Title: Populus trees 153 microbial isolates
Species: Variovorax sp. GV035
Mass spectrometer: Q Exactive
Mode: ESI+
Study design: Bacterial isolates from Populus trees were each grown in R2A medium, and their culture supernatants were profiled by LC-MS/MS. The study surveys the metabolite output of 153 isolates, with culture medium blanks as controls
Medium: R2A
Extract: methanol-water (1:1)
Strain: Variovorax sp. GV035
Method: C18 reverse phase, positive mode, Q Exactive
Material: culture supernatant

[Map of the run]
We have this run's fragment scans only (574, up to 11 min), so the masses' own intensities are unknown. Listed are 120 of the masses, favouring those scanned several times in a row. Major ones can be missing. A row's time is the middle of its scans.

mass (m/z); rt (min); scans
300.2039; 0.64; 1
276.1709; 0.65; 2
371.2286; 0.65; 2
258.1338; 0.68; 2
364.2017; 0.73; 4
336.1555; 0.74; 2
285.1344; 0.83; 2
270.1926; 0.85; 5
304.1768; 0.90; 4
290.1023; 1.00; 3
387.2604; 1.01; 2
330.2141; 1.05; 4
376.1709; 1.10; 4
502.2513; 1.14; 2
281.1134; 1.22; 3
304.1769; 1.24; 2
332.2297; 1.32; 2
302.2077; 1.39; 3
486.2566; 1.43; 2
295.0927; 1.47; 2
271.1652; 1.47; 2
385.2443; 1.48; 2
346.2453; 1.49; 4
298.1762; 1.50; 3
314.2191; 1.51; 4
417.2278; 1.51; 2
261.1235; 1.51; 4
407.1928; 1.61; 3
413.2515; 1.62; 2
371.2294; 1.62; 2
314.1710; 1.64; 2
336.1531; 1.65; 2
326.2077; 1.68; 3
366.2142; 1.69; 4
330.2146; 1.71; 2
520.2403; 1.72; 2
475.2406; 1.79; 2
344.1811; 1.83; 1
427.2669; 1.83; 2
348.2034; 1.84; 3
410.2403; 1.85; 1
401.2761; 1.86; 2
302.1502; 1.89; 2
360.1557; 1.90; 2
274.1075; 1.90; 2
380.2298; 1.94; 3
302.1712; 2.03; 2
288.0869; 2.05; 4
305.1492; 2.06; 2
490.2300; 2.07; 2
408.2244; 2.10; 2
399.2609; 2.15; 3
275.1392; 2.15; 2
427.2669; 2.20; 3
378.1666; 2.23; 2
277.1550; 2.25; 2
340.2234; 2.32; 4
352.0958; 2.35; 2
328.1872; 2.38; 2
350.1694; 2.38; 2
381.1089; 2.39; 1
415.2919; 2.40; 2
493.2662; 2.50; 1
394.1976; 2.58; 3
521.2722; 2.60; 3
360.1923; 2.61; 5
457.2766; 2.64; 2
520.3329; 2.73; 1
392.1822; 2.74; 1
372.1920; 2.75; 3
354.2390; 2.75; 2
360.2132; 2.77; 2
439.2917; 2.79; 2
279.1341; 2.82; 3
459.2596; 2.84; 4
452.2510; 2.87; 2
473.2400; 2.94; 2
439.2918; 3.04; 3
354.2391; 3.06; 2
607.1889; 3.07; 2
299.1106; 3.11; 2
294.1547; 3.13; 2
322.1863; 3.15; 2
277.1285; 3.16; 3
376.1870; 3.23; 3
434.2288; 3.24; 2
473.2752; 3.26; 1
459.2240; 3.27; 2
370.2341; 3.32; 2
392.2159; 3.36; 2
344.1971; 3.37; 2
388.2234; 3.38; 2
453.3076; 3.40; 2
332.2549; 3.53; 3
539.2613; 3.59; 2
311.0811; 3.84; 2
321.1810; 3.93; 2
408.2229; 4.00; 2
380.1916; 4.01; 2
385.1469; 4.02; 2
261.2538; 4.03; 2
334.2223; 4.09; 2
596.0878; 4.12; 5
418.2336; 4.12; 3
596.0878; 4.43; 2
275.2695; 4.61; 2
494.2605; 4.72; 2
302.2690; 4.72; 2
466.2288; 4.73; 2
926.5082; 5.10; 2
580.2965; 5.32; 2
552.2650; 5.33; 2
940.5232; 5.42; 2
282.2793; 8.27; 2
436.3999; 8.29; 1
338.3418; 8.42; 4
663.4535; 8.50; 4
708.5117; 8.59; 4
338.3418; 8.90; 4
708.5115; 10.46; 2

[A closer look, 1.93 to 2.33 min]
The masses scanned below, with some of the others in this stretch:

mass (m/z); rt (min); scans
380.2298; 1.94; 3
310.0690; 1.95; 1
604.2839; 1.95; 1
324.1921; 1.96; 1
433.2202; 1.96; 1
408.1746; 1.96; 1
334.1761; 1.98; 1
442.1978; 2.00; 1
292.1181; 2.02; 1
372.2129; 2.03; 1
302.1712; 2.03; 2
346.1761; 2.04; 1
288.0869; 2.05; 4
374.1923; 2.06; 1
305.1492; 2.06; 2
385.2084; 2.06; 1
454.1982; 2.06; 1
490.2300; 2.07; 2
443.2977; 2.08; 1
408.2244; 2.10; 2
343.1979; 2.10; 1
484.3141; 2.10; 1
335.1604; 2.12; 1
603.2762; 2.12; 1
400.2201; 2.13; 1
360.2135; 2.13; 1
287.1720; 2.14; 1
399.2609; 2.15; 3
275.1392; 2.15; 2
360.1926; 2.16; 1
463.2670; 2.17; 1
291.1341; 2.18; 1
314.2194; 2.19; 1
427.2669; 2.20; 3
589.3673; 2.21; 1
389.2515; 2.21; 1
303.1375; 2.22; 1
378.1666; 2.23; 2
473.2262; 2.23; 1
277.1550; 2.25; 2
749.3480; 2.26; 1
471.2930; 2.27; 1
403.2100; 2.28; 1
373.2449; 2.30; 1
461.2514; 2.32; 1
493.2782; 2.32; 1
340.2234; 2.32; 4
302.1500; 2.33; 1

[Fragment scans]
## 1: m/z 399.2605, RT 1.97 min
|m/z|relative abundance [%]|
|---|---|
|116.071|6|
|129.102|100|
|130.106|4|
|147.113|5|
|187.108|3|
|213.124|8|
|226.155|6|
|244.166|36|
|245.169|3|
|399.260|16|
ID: C19H35N4O5+; most likely C19H34N4O5 as [M+H]+. No structure assigned. (p = 0.93).
Fragment ions:
- 116.071 C5H10NO2+
- 147.113 C6H15N2O2+
- 213.124 C10H17N2O3+ (loss of C9H18N2O2)
- 226.155 C11H20N3O2+ (loss of C8H15NO3)
- 244.166 C11H22N3O3+ (loss of C8H13NO2)
- 399.260 precursor

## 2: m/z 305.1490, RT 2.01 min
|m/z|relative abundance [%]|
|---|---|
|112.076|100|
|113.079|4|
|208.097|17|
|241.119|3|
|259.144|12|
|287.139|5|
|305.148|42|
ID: C16H21N2O4+; most likely C16H20N2O4 as [M+H]+. No structure assigned. (p = 0.97). Class: Carboxylic acids and derivatives.
Structure candidates for C16H20N2O4 [M+H]+, most likely first:
- CC(=O)N1CCCC1C(=O)NC(Cc1ccccc1)C(=O)O, p=23%
- CC(=O)NC(Cc1ccccc1)C(=O)N1CCCC1C(=O)O, p=4%
- other, p=73%
Fragment ions:
- 112.076 C6H10NO+ (loss of C10H11NO3)
- 208.097 C11H14NO3+ (loss of C5H7NO)
- 259.144 C15H19N2O2+ (loss of CH2O2)
- 287.139 C16H19N2O3+ (loss of H2O)
- 305.148 precursor

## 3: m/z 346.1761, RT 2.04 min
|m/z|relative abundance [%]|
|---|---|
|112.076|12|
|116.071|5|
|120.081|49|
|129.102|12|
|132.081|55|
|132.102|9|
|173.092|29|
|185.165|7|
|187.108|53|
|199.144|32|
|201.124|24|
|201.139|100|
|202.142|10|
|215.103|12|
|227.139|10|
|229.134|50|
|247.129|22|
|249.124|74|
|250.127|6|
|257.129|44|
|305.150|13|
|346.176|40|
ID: Best ion formula, uncertain: C18H24N3O4+. Another ion of the same compound would help confirm this. (p = 0.73).
Fragment ions:
- 112.076 C6H10NO+
- 116.071 C5H10NO2+
- 132.081 C9H10N+
- 132.102 C6H14NO2+
- 173.092 C7H13N2O3+ (loss of C11H11NO)
- 187.108 C8H15N2O3+ (loss of C10H9NO)
- 199.144 C10H19N2O2+ (loss of C8H5NO2)
- 201.124 C9H17N2O3+ (loss of C9H7NO)
- 201.139 C13H17N2+ (loss of C5H7NO4)
- 215.103 C9H15N2O4+ (loss of C9H9N)
- 227.139 C11H19N2O3+ (loss of C7H5NO)
- 229.134 C14H17N2O+ (loss of C4H7NO3)
- 249.124 C13H17N2O3+ (loss of C5H7NO)
- 257.129 C15H17N2O2+ (loss of C3H7NO2)
- 305.150 C16H21N2O4+ (loss of C2H3N)
- 346.176 precursor

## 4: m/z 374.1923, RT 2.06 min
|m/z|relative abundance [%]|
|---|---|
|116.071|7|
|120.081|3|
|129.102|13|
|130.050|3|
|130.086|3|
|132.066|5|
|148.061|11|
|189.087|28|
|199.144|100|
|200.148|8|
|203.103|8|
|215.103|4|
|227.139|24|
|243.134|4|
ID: C16H28N3O7+; most likely C16H27N3O7 as [M+H]+. No structure assigned. (p = 0.99).
Structure candidates for C16H27N3O7 [M+H]+, most likely first:
- CC(C)CC(NC(=O)C1CC(O)CN1)C(=O)NC(CCC(=O)O)C(=O)O (in silico), p=7%
- CCC(C)C(NC(=O)C1CC(O)CN1)C(=O)NC(CCC(=O)O)C(=O)O (in silico), p=5%
- other, p=88%
Fragment ions:
- 116.071 C5H10NO2+
- 132.066 C5H10NO3+
- 148.061 C5H10NO4+
- 189.087 C7H13N2O4+ (loss of C9H15NO3)
- 199.144 C10H19N2O2+ (loss of C6H9NO5)
- 203.103 C8H15N2O4+ (loss of C8H13NO3)
- 215.103 C9H15N2O4+ (loss of C7H13NO3)
- 227.139 C11H19N2O3+ (loss of C5H9NO4)

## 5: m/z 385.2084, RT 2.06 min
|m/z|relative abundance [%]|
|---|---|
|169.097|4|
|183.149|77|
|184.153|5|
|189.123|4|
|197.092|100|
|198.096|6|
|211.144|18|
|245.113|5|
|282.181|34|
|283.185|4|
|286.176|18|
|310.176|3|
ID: C17H29N4O6+; most likely C17H28N4O6 as [M+H]+. No structure assigned. (p = 1.00). Class: Polypeptides.
Structure candidates for C17H28N4O6 [M+H]+, most likely first:
- CCC(C)C(NC(=O)C1CCCN1C(=O)CNC(C)=O)C(=O)NCC(=O)O (in silico), p=8%
- CC(=O)NCC(=O)N1CCCC1C(=O)NC(CC(C)C)C(=O)NCC(=O)O (in silico), p=5%
- other, p=87%
Fragment ions:
- 183.149 C10H19N2O+
- 189.123 C8H17N2O3+ (loss of C9H12N2O3)
- 197.092 C9H13N2O3+ (loss of C8H16N2O3)
- 211.144 C11H19N2O2+ (loss of C6H10N2O4)
- 245.113 C10H17N2O5+ (loss of C7H12N2O)
- 282.181 C14H24N3O3+ (loss of C3H5NO3)
- 286.176 C13H24N3O4+ (loss of C4H5NO2)

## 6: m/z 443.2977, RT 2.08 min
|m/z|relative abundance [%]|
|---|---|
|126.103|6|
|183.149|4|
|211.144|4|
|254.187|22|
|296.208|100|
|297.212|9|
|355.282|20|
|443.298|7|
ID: Tentative formulas, best first: C20H39N6O5+ 0.14. Low-mass fragments fit 126.103 C6H12N3+.

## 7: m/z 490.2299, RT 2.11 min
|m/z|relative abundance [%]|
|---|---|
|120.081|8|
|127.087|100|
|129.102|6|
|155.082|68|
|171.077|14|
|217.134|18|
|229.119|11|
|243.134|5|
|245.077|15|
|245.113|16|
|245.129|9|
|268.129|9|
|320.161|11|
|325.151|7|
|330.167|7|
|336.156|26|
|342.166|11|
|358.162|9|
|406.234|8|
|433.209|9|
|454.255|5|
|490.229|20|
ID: C23H32N5O7+; most likely C23H31N5O7 as [M+H]+. No structure assigned. (p = 0.95). Class: Polypeptides.
Structure candidates for C23H31N5O7 [M+H]+, most likely first:
- NCC(=O)N1CCCC1C(=O)N1CC(O)CC1C(=O)NCC(=O)NC(Cc1ccccc1)C(=O)O (in silico), p=19%
- other, p=81%
Fragment ions:
- 127.087 C6H11N2O+
- 155.082 C7H11N2O2+
- 171.077 C7H11N2O3+
- 217.134 C13H17N2O+
- 229.119 C10H17N2O4+
- 243.134 C11H19N2O4+
- 245.077 C9H13N2O6+
- 245.113 C10H17N2O5+
- 245.129 C14H17N2O2+
- 268.129 C12H18N3O4+
- 320.161 C16H22N3O4+ (loss of C7H10N2O3)
- 325.151 C14H21N4O5+ (loss of C9H11NO2)
- 330.167 C14H24N3O6+ (loss of C9H8N2O)
- 336.156 C16H22N3O5+ (loss of C7H10N2O2)
- 342.166 C15H24N3O6+ (loss of C8H8N2O)
- 358.162 C15H24N3O7+ (loss of C8H8N2)
- 406.234 C21H32N3O5+ (loss of C2N2O2)
- 433.209 C21H29N4O6+ (loss of C2H3NO)
- 490.229 precursor

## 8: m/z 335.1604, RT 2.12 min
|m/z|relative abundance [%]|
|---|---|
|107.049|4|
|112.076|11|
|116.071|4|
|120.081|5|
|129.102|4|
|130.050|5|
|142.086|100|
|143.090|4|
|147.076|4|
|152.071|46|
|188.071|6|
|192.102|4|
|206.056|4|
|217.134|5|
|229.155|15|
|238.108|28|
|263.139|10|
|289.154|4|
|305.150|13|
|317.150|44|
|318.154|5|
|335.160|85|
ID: C17H23N2O5+; most likely C17H22N2O5 as [M+H]+. No structure assigned. (p = 0.98). Class: Carboxylic acids and derivatives.
Fragment ions:
- 107.049 C7H7O+
- 112.076 C6H10NO+
- 130.050 C5H8NO3+
- 142.086 C7H12NO2+ (loss of C10H11NO3)
- 147.076 C5H11N2O3+ (loss of C12H12O2)
- 152.071 C8H10NO2+ (loss of C9H13NO3)
- 188.071 C11H10NO2+ (loss of C6H13NO3)
- 192.102 C11H14NO2+ (loss of C6H9NO3)
- 217.134 C13H17N2O+ (loss of C4H6O4)
- 238.108 C12H16NO4+ (loss of C5H7NO)
- 263.139 C14H19N2O3+ (loss of C3H4O2)
- 305.150 C16H21N2O4+ (loss of CH2O)
- 317.150 C17H21N2O4+ (loss of H2O)
- 335.160 precursor

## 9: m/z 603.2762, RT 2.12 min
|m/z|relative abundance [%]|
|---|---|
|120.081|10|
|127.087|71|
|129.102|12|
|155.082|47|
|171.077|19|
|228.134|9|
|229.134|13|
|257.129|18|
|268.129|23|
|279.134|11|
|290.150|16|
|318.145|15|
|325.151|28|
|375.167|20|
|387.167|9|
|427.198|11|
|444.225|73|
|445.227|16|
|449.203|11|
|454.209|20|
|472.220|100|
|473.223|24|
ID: C28H39N6O9+; most likely C28H38N6O9 as [M+H]+. No structure assigned. (p = 0.98).
Structure candidates for C28H38N6O9 [M+H]+, most likely first:
- NCC(=O)N1CCCC1C(=O)N1CC(O)CC1C(=O)NCC(=O)NC(Cc1ccccc1)C(=O)N1CC(O)CC1C(=O)O (in silico), p=17%
- NCC(=O)N1CCCC1C(=O)NC(Cc1ccc(O)cc1)C(=O)NCC(=O)N1CCCC1C(=O)N1CC(O)CC1C(=O)O, p=3%
- other, p=80%
Fragment ions:
- 127.087 C6H11N2O+
- 155.082 C7H11N2O2+
- 171.077 C7H11N2O3+
- 228.134 C10H18N3O3+
- 229.134 C14H17N2O+
- 257.129 C15H17N2O2+
- 268.129 C12H18N3O4+
- 279.134 C14H19N2O4+
- 290.150 C15H20N3O3+
- 318.145 C16H20N3O4+
- 325.151 C14H21N4O5+
- 387.167 C19H23N4O5+
- 449.203 C21H29N4O7+ (loss of C7H10N2O2)
- 472.220 C23H30N5O6+ (loss of C5H9NO3)

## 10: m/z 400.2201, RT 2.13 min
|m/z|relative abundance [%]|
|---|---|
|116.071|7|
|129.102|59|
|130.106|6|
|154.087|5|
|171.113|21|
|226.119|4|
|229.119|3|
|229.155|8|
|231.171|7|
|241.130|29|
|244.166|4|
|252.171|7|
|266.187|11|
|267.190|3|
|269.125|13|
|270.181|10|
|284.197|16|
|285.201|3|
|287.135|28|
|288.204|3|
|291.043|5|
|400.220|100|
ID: Low-mass fragments fit 171.113 C8H15N2O2+, 154.087 C8H12NO2+, 116.071 C5H10NO2+.

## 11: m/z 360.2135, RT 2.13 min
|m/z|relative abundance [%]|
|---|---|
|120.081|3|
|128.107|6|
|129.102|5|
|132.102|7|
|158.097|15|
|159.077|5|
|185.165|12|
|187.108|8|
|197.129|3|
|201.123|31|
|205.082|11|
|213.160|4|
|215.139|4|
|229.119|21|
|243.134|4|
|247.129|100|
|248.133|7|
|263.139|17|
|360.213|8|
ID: C16H30N3O6+; most likely C16H29N3O6 as [M+H]+. No structure assigned. (p = 0.97).
Fragment ions:
- 128.107 C7H14NO+
- 132.102 C6H14NO2+
- 158.097 C11H12N+
- 159.077 C6H11N2O3+
- 185.165 C10H21N2O+ (loss of C6H9NO5)
- 187.108 C8H15N2O3+ (loss of C8H15NO3)
- 201.123 C9H17N2O3+ (loss of C7H13NO3)
- 205.082 C7H13N2O5+ (loss of C9H17NO)
- 213.160 C11H21N2O2+ (loss of C5H9NO4)
- 229.119 C10H17N2O4+ (loss of C6H13NO2)
- 247.129 C10H19N2O5+ (loss of C6H11NO)
- 263.139 C14H19N2O3+
- 360.213 precursor

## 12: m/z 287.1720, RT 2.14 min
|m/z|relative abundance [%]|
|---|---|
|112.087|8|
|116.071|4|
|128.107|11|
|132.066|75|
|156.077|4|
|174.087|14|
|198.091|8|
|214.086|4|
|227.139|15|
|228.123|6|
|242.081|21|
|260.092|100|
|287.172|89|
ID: Best ion formula, uncertain: C12H23N4O4+. This scan alone may not settle the call.

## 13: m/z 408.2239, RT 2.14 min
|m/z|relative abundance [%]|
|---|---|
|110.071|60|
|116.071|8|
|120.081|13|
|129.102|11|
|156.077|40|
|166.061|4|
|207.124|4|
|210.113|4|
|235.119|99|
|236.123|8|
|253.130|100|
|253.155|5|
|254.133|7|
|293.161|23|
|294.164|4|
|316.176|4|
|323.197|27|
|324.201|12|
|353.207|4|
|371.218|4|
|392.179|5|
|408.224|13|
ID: C19H30N5O5+; most likely C19H29N5O5 as [M+H]+. No structure assigned. (p = 1.00).
Fragment ions:
- 110.071 C5H8N3+
- 116.071 C5H10NO2+
- 156.077 C6H10N3O2+
- 207.124 C10H15N4O+
- 210.113 C11H16NO3+ (loss of C8H14N4O2)
- 235.119 C11H15N4O2+ (loss of C8H15NO3)
- 253.130 C11H17N4O3+ (loss of C8H13NO2)
- 253.155 C13H21N2O3+ (loss of C6H9N3O2)
- 293.161 C14H21N4O3+ (loss of C5H9NO2)
- 323.197 C17H27N2O4+ (loss of C2H3N3O)
- 353.207 C18H29N2O5+ (loss of CHN3)
- 408.224 precursor

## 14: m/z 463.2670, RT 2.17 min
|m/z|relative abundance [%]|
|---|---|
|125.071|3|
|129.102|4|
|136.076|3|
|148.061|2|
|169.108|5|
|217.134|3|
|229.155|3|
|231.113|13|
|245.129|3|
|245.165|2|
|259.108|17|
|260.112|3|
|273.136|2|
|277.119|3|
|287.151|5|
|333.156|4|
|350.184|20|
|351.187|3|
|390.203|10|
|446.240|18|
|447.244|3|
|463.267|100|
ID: C22H35N6O5+; most likely C22H34N6O5 as [M+H]+. No structure assigned. (p = 0.72).
Fragment ions:
- 125.071 C6H9N2O+
- 136.076 C8H10NO+
- 148.061 C5H10NO4+
- 169.108 C7H13N4O+
- 217.134 C13H17N2O+
- 229.155 C11H21N2O3+
- 231.113 C13H15N2O2+
- 245.129 C14H17N2O2+
- 245.165 C15H21N2O+
- 259.108 C14H15N2O3+
- 273.136 C14H17N4O2+ (loss of C8H18N2O3)
- 277.119 C14H17N2O4+ (loss of C8H18N4O)
- 287.151 C15H19N4O2+ (loss of C7H16N2O3)
- 333.156 C16H21N4O4+ (loss of C6H14N2O)
- 350.184 C16H24N5O4+ (loss of C6H11NO)
- 390.203 C20H28N3O5+ (loss of C2H7N3)
- 446.240 C22H32N5O5+ (loss of NH3)
- 463.267 precursor

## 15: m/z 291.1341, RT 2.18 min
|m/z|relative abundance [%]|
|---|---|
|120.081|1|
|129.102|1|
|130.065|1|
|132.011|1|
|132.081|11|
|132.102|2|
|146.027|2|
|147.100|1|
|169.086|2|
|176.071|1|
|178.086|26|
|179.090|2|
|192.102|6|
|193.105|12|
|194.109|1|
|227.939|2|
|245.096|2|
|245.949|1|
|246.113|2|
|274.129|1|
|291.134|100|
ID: C15H19N2O4+; most likely C15H18N2O4 as [M+H]+. No structure assigned. (p = 0.86).
Fragment ions:
- 132.081 C9H10N+ (loss of C6H9NO4)
- 132.102 C6H14NO2+ (loss of C9H5NO2)
- 169.086 C9H13O3+ (loss of C6H6N2O)
- 176.071 C10H10NO2+ (loss of C5H9NO2)
- 178.086 C10H12NO2+ (loss of C5H7NO2)
- 192.102 C11H14NO2+ (loss of C4H5NO2)
- 246.113 C14H16NO3+ (loss of CH3NO)
- 291.134 precursor

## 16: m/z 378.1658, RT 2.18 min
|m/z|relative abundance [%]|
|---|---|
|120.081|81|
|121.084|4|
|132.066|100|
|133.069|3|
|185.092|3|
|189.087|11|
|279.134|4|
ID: C18H24N3O6+; most likely C18H23N3O6 as [M+H]+. No structure assigned. (p = 0.99). Class: Carboxylic acids and derivatives.
Fragment ions:
- 132.066 C5H10NO3+
- 189.087 C7H13N2O4+ (loss of C11H11NO2)
- 279.134 C14H19N2O4+ (loss of C4H5NO2)

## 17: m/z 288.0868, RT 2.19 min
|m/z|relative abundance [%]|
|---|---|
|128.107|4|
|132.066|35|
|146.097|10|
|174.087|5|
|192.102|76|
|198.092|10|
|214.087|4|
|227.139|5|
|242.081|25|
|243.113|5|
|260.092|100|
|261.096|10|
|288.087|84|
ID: The ion is C15H14NO5+. (p = 0.90).
Fragment ions:
- 198.092 C13H12NO+ (loss of C2H2O4)
- 242.081 C14H12NO3+ (loss of CH2O2)
- 260.092 C14H14NO4+ (loss of CO)
- 288.087 precursor

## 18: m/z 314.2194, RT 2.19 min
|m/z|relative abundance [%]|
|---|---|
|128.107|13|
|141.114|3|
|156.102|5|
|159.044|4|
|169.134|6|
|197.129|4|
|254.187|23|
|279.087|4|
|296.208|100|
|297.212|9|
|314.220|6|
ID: C14H28N5O3+; most likely C14H27N5O3 as [M+H]+. No structure assigned. (p = 0.96). Class: Carboxylic acids and derivatives.
Structure candidates for C14H27N5O3 [M+H]+, most likely first:
- Acetyl-leucyl-argininal, CC(=O)NC(CC(C)C)C(=O)NC(C=O)CCCNC(=N)N, p=19%
- other, p=81%
Fragment ions:
- 128.107 C7H14NO+ (loss of C7H14N4O2)
- 156.102 C8H14NO2+ (loss of C6H14N4O)
- 169.134 C9H17N2O+ (loss of C5H11N3O2)
- 197.129 C10H17N2O2+ (loss of C4H11N3O)
- 254.187 C13H24N3O2+ (loss of CH4N2O)
- 296.208 C14H26N5O2+ (loss of H2O)
- 314.220 precursor

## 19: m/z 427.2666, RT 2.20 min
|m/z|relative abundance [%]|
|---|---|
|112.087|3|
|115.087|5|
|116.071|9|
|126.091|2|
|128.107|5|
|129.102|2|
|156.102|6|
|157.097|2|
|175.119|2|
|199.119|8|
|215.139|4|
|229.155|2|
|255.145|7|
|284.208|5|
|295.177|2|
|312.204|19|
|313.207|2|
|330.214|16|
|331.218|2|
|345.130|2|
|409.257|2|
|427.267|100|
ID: C19H35N6O5+; most likely C19H34N6O5 as [M+H]+. No structure assigned. (p = 1.00).
Fragment ions:
- 112.087 C5H10N3+
- 115.087 C5H11N2O+
- 116.071 C5H10NO2+
- 126.091 C7H12NO+
- 128.107 C7H14NO+
- 156.102 C8H14NO2+
- 157.097 C7H13N2O2+
- 175.119 C6H15N4O2+
- 199.119 C8H15N4O2+
- 215.139 C10H19N2O3+
- 229.155 C11H21N2O3+ (loss of C8H14N4O2)
- 255.145 C11H19N4O3+ (loss of C8H16N2O2)
- 284.208 C13H26N5O2+ (loss of C6H9NO3)
- 295.177 C14H23N4O3+ (loss of C5H12N2O2)
- 312.204 C14H26N5O3+ (loss of C5H9NO2)
- 330.214 C14H28N5O4+ (loss of C5H7NO)
- 409.257 C19H33N6O4+ (loss of H2O)
- 427.267 precursor

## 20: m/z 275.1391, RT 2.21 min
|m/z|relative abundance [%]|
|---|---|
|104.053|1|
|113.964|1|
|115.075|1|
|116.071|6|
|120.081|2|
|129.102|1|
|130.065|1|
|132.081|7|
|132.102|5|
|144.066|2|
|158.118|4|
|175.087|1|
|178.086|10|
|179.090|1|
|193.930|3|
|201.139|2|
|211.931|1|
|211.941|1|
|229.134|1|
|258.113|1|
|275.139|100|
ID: C15H19N2O3+; most likely C15H18N2O3 as [M+H]+. No structure assigned. (p = 0.87). Class: Carboxylic acids and derivatives.
Structure candidates for C15H18N2O3 [M+H]+, most likely first:
- O=C(O)C1CCCN1C(=O)C1Cc2ccccc2CN1, p=12%
- O=C(O)C1Cc2ccccc2CN1C(=O)C1CCCN1, p=6%
- other, p=82%
Fragment ions:
- 115.075 C6H11O2+ (loss of C9H8N2O)
- 116.071 C5H10NO2+ (loss of C10H9NO)
- 130.065 C9H8N+ (loss of C6H11NO3)
- 132.081 C9H10N+ (loss of C6H9NO3)
- 132.102 C6H14NO2+ (loss of C9H5NO)
- 144.066 C6H10NO3+ (loss of C9H9N)
- 175.087 C10H11N2O+ (loss of C5H8O2)
- 178.086 C10H12NO2+ (loss of C5H7NO)
- 201.139 C13H17N2+ (loss of C2H2O3)
- 229.134 C14H17N2O+ (loss of CH2O2)
- 258.113 C15H16NO3+ (loss of NH3)
- 275.139 precursor

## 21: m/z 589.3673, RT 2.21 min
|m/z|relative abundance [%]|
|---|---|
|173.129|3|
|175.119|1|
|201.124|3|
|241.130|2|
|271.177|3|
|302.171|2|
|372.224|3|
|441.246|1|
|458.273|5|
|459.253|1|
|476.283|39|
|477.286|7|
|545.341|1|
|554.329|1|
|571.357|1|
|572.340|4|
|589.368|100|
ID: C25H49N8O8+; most likely C25H48N8O8 as [M+H]+. No structure assigned. (p = 0.98).
Fragment ions:
- 173.129 C8H17N2O2+
- 201.124 C9H17N2O3+
- 241.130 C10H17N4O3+
- 271.177 C12H23N4O3+
- 372.224 C16H30N5O5+
- 458.273 C19H36N7O6+ (loss of C6H13NO2)
- 476.283 C19H38N7O7+ (loss of C6H11NO)
- 572.340 C25H46N7O8+ (loss of NH3)
- 589.368 precursor

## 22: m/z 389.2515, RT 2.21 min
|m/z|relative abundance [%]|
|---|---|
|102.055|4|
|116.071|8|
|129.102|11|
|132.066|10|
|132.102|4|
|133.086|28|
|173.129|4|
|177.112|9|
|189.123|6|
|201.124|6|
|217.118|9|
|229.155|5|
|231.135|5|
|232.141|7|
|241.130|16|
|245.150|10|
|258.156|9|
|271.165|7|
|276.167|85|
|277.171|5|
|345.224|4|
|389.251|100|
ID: Best ion formula, uncertain: C16H33N6O5+. (p = 0.67).
Fragment ions:
- 102.055 C4H8NO2+
- 116.071 C5H10NO2+
- 132.066 C5H10NO3+
- 132.102 C6H14NO2+
- 133.086 C6H13O3+
- 173.129 C8H17N2O2+
- 177.112 C8H17O4+
- 189.123 C8H17N2O3+
- 201.124 C9H17N2O3+ (loss of C7H16N4O2)
- 217.118 C9H17N2O4+ (loss of C7H16N4O)
- 229.155 C11H21N2O3+ (loss of C5H12N4O2)
- 231.135 C10H19N2O4+ (loss of C6H14N4O)
- 232.141 C8H18N5O3+ (loss of C8H15NO2)
- 241.130 C10H17N4O3+ (loss of C6H16N2O2)
- 245.150 C11H21N2O4+ (loss of C5H12N4O)
- 258.156 C10H20N5O3+ (loss of C6H13NO2)
- 271.165 C13H23N2O4+ (loss of C3H10N4O)
- 276.167 C10H22N5O4+ (loss of C6H11NO)
- 345.224 C14H29N6O4+ (loss of C2H4O)
- 389.251 precursor

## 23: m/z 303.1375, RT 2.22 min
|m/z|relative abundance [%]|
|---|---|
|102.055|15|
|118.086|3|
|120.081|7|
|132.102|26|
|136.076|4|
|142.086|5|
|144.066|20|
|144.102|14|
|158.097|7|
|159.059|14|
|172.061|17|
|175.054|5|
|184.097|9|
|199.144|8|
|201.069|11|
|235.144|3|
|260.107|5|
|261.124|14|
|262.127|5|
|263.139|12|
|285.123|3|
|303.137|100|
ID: Best ion formula, uncertain: C13H23N2O4S+. (p = 0.57).
Fragment ions:
- 102.055 C4H8NO2+
- 118.086 C5H12NO2+ (loss of C8H11NO2S)
- 132.102 C6H14NO2+ (loss of C7H9NO2S)
- 136.076 C8H10NO+ (loss of C5H13NO3S)
- 142.086 C7H12NO2+ (loss of C6H11NO2S)
- 144.066 C6H10NO3+ (loss of C7H13NOS)
- 144.102 C7H14NO2+ (loss of C6H9NO2S)
- 158.097 C11H12N+
- 159.059 C6H11N2OS+ (loss of C7H12O3)
- 172.061 C7H10NO4+ (loss of C6H13NS)
- 175.054 C6H11N2O2S+ (loss of C7H12O2)
- 184.097 C9H14NO3+ (loss of C4H9NOS)
- 199.144 C10H19N2O2+ (loss of C3H4O2S)
- 201.069 C8H13N2O2S+ (loss of C5H10O2)
- 235.144 C13H19N2O2+
- 303.137 precursor

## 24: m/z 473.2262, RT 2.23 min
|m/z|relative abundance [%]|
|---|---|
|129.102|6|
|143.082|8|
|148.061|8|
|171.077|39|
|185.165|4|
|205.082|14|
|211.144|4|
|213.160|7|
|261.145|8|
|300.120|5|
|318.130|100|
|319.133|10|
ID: Low-mass fragments fit 171.077 C7H11N2O3+, 148.061 C5H10NO4+, 143.082 C6H11N2O2+.

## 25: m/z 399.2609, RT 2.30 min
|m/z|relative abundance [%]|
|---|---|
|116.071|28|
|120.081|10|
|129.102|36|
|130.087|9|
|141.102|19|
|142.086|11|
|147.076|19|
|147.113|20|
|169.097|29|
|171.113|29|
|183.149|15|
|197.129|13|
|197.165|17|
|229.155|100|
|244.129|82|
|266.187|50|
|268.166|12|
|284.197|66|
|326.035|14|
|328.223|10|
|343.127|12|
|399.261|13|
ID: C19H35N4O5+; most likely C19H34N4O5 as [M+H]+. No structure assigned. (p = 0.94).
Fragment ions:
- 116.071 C5H10NO2+
- 130.087 C6H12NO2+
- 141.102 C7H13N2O+
- 142.086 C7H12NO2+
- 147.076 C5H11N2O3+
- 147.113 C6H15N2O2+
- 169.097 C8H13N2O2+
- 171.113 C8H15N2O2+
- 183.149 C10H19N2O+
- 197.129 C10H17N2O2+
- 197.165 C11H21N2O+
- 229.155 C11H21N2O3+ (loss of C8H14N2O2)
- 244.129 C10H18N3O4+ (loss of C9H17NO)
- 266.187 C14H24N3O2+ (loss of C5H11NO3)
- 268.166 C13H22N3O3+ (loss of C6H13NO2)
- 284.197 C14H26N3O3+ (loss of C5H9NO2)
- 328.223 C16H30N3O4+ (loss of C3H5NO)
- 399.261 precursor

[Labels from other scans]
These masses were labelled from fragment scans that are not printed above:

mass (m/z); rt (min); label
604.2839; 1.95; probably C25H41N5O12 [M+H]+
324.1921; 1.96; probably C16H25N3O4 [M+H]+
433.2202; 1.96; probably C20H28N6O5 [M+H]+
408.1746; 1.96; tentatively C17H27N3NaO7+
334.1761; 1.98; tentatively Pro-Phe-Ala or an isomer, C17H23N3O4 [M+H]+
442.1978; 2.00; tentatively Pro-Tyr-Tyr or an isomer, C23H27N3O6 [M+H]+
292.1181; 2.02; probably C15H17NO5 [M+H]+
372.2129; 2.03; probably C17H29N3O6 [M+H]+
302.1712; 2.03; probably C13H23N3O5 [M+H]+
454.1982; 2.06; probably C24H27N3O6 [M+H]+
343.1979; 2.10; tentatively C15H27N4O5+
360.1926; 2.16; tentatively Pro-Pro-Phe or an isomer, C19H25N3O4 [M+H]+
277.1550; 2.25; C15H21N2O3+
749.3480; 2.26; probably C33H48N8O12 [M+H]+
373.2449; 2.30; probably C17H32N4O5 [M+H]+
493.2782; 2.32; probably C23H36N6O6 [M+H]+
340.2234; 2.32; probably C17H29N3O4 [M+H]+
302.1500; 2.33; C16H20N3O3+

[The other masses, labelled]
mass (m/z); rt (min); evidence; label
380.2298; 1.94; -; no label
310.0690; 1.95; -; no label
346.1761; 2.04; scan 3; tentatively C18H24N3O4+
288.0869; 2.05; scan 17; C15H14NO5+
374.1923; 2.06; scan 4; probably C16H27N3O7 [M+H]+
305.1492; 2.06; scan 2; probably C16H20N2O4 [M+H]+
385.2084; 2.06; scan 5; probably C17H28N4O6 [M+H]+
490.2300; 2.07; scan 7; probably C23H31N5O7 [M+H]+
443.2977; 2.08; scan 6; no label
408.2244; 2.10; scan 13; probably C19H29N5O5 [M+H]+
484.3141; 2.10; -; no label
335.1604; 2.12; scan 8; probably C17H22N2O5 [M+H]+
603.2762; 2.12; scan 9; probably C28H38N6O9 [M+H]+
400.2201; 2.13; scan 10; no label
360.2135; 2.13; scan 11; probably C16H29N3O6 [M+H]+
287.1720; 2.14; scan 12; tentatively C12H23N4O4+
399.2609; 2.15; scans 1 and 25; probably C19H34N4O5 [M+H]+
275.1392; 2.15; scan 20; probably C15H18N2O3 [M+H]+
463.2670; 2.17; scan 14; probably C22H34N6O5 [M+H]+
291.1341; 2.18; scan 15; probably C15H18N2O4 [M+H]+
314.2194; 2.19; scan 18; probably C14H27N5O3 [M+H]+
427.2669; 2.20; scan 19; probably C19H34N6O5 [M+H]+
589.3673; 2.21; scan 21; probably C25H48N8O8 [M+H]+
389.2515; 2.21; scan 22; tentatively C16H33N6O5+
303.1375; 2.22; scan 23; tentatively C13H23N2O4S+
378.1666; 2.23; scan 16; probably C18H23N3O6 [M+H]+
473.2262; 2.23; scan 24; no label
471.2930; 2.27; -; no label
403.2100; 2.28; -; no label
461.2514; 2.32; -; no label